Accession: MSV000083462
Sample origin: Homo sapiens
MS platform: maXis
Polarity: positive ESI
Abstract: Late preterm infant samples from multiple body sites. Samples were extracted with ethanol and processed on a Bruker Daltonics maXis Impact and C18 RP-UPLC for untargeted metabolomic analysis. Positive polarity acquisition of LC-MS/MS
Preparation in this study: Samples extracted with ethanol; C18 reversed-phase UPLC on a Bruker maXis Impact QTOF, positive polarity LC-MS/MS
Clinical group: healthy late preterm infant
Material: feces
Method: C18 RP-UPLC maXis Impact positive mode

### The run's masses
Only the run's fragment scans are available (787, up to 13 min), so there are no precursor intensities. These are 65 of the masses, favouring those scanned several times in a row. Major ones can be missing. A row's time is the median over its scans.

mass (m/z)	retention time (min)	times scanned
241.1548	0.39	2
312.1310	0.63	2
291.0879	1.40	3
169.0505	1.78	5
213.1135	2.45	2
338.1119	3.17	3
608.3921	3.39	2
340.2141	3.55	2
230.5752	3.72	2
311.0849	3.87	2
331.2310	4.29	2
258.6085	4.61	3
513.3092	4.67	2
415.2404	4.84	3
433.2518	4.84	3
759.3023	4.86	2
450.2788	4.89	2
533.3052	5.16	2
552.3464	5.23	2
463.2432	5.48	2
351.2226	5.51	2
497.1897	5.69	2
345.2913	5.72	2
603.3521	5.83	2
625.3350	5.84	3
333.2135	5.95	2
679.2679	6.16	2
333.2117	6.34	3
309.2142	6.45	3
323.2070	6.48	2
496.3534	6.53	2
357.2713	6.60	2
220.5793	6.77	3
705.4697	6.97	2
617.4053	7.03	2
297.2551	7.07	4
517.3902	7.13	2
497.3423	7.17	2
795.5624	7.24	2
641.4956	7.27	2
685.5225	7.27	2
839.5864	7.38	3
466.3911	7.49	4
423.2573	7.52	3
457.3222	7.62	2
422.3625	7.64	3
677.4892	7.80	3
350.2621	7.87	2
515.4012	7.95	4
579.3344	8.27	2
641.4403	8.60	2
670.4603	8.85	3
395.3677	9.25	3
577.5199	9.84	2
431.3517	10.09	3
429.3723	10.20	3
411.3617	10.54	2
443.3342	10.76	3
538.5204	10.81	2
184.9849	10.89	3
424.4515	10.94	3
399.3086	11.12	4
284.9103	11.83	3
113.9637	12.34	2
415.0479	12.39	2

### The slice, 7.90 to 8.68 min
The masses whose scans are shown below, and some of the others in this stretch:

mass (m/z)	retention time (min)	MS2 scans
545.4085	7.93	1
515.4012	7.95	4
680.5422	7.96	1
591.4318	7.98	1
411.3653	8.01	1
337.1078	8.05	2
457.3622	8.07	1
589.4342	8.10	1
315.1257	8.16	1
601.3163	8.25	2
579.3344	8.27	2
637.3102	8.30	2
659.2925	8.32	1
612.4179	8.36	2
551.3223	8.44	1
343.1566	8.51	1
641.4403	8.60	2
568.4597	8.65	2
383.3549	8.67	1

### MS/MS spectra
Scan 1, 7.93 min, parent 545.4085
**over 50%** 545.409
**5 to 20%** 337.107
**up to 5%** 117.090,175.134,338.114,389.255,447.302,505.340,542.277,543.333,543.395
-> Best ion formula, uncertain: C28H58NaO8+. Another ion of the same compound would help confirm this.

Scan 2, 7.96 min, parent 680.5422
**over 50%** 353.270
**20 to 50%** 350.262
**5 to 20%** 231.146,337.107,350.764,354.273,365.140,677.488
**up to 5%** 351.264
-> Tentative formulas, best first: C35H74N3O9+ 0.08.

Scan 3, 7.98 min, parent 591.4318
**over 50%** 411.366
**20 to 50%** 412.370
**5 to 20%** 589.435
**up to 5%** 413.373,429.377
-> C35H59O7+; most likely C35H58O7 as [M+H]+. No structure assigned. A better scan would help confirm this. Estimated probability 0.76.
Annotated peaks: 411.366: C29H47O+
Chance of each structure for C35H58O7 [M+H]+: CCC(CCC(C)C1CCC2C3C(=O)C=C4CC(OC5OC(CO)C(O)C(O)C5O)CCC4(C)C3CCC12C)C(C)C, p=0.34 | none of these, p=0.66

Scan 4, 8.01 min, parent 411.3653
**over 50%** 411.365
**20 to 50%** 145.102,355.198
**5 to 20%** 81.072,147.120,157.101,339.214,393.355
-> Best ion formula, uncertain: C29H47O+. A better scan would help confirm this. Estimated probability 0.73.
Annotated peaks: 81.072: C6H9+ | 145.102: C11H13+ | 157.101: C12H13+ | 393.355: C29H45+ (loss of H2O) | 411.365: precursor
Chance of each structure for C29H46O [M+H]+: CCC(C=CC(C)C1CCC2C3CC(=O)C4CC=CCC4(C)C3CCC12C)C(C)C, p=0.06 | CCC(C=CC(C)C1CCC2C3CC(=O)C45CC4CCC5(C)C3CCC12C)C(C)C, p=0.06 | 7-dehydroporiferasterol, CCC(C=CC(C)C1CCC2C3=CC=C4CC(O)CCC4(C)C3CCC21C)C(C)C, p=0.06 | Stigmasta-4,6-dien-3-one, CCC(CCC(C)C1CCC2C3C=CC4=CC(=O)CCC4(C)C3CCC12C)C(C)C, p=0.03 | none of these, p=0.79

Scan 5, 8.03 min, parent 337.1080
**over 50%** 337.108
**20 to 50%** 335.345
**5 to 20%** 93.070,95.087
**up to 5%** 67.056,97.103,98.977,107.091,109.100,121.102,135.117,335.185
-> C18H18NaO5+; most likely C18H18O5 as [M+Na]+. No structure assigned. A better scan would help confirm this. Estimated probability 0.73.
Annotated peaks: 67.056: C5H7+ | 93.070: C7H9+ | 95.087: C7H11+ | 97.103: C7H13+ | 121.102: C9H13+ | 135.117: C10H15+ | 337.108: precursor

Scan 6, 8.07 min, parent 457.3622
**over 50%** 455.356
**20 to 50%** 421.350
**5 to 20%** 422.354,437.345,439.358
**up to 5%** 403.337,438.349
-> Best ion formula, uncertain: C30H47O3+. The selected precursor is its M+2 isotope peak. Estimated probability 0.65.

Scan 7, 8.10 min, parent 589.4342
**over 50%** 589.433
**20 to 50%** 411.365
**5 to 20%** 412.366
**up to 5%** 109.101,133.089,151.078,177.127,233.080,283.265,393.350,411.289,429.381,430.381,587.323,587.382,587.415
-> Best ion formula, uncertain: C30H62NaO9+. Another ion of the same compound would help confirm this.

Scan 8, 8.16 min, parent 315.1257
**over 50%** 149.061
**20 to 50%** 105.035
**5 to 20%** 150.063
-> Likely Diethylene glycol dibenzoate, O=C(OCCOCCOC(=O)c1ccccc1)c1ccccc1 or a close isomer (C18H18O5, [M+H]+). Estimated probability 0.89.
Annotated peaks: 105.035: C7H5O+ | 149.061: C9H9O2+
Chance of each structure for C18H18O5 [M+H]+: Diethylene glycol dibenzoate, O=C(OCCOCCOC(=O)c1ccccc1)c1ccccc1, p=0.45 | none of these, p=0.55

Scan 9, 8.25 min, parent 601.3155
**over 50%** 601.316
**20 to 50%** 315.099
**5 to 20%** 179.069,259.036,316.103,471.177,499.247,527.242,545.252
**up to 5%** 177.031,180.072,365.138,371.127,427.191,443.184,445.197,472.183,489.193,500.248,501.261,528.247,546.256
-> C28H51NaO10P+; most likely C28H51O10P as [M+Na]+. No structure assigned. A better scan would help confirm this. Estimated probability 0.78.
Annotated peaks: 371.127: C15H25NaO7P+ | 471.177: C20H33NaO9P+ | 527.242: C24H41NaO9P+ (loss of C4H10O) | 545.252: C24H43NaO10P+ (loss of C4H8) | 601.316: precursor

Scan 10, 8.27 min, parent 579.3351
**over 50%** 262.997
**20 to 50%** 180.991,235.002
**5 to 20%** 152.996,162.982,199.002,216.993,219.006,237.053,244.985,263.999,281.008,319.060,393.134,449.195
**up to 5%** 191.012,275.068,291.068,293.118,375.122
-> Comes out with scan 9, and together they fit one molecule, C28H51O10P, as [M+Na]+ there and [M+H]+ here. The ion is then C28H52O10P+.

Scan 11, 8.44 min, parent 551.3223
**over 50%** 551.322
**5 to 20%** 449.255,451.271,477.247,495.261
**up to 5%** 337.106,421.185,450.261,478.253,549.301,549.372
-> Best ion formula, uncertain: C33H44FN2O4+. A better scan would help confirm this. Estimated probability 0.71.
Annotated peaks: 421.185: C26H26FO4+ | 477.247: C30H34FO4+ (loss of C3H10N2) | 495.261: C29H36FN2O4+ (loss of C4H8) | 551.322: precursor
Chance of each structure for C33H43FN2O4 [M+H]+: Cc1nc2c(cc(C3CCC(C)(C)CC3)n2C)c(-c2cc(F)c3c(c2C)CCCO3)c1C(OC(C)(C)C)C(=O)O, p=0.27 | none of these, p=0.73

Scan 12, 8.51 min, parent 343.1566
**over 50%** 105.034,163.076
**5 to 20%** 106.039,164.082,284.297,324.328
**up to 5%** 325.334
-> Tentatively Di(propylene glycol) dibenzoate, CC(COCC(C)OC(=O)c1ccccc1)OC(=O)c1ccccc1 (C20H22O5, [M+H]+). Estimated probability 0.60. Likely class: Benzene and substituted derivatives.
Annotated peaks: 105.034: C7H5O+ | 163.076: C10H11O2+
Chance of each structure for C20H22O5 [M+H]+: Di(propylene glycol) dibenzoate, CC(COCC(C)OC(=O)c1ccccc1)OC(=O)c1ccccc1, p=0.60 | 2-(2-benzoyloxypropoxy)propyl benzoate, CC(COC(=O)c1ccccc1)OCC(C)OC(=O)c1ccccc1, p=0.11 | 3-(3-benzoyloxypropoxy)propyl benzoate, O=C(OCCCOCCCOC(=O)c1ccccc1)c1ccccc1, p=0.10 | 2-(1-benzoyloxypropan-2-yloxy)propyl benzoate, CC(COC(=O)c1ccccc1)OC(C)COC(=O)c1ccccc1, p=0.09 | none of these, p=0.10

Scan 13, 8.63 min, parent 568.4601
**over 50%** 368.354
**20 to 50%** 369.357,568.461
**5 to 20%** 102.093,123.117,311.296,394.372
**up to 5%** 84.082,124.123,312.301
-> C33H62NO6+; most likely C33H61NO6 as [M+H]+. No structure assigned. Estimated probability 0.88.
Annotated peaks: 102.093: C5H12NO+ | 123.117: C9H15+ | 311.296: C20H39O2+ | 368.354: C23H46NO2+ | 394.372: C25H48NO2+ | 568.461: precursor
Chance of each structure for C33H61NO6 [M+H]+: CCCCCCCCCCCCCCCCCC(=O)OCCN1C(C)(C)CC(OC(=O)CCC(=O)O)CC1(C)C (in silico), p=0.22 | none of these, p=0.78

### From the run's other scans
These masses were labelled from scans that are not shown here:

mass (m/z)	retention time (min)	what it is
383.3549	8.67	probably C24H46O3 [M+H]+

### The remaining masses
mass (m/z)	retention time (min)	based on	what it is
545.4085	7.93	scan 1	tentatively C28H58NaO8+
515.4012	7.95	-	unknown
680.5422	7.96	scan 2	unknown
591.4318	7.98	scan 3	probably C35H58O7 [M+H]+
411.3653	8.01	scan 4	tentatively C29H47O+
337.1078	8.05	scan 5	probably C18H18O5 [M+Na]+
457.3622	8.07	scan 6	perhaps an isotope peak of C30H47O3+
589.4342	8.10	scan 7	tentatively C30H62NaO9+
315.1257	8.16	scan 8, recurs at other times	likely Diethylene glycol dibenzoate or an isomer, C18H18O5 [M+H]+, usually a lab contaminant (perhaps background, or a peak's tail)
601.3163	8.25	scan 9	probably C28H51O10P [M+Na]+
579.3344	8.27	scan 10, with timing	probably [M+H]+ of the molecule that gives 601.3163 (C28H51O10P)
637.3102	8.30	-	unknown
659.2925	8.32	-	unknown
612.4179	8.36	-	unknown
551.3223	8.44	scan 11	tentatively C33H44FN2O4+
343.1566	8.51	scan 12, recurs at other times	tentatively Di(propylene glycol) dibenzoate, C20H22O5 [M+H]+, usually a lab contaminant (perhaps background, or a peak's tail)
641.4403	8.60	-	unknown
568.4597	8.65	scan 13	probably C33H61NO6 [M+H]+

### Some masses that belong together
- At 8.25 min, 2 masses probably come from one molecule, C28H51O10P: 601.3163 [M+Na]+ and 579.3344 [M+H]+.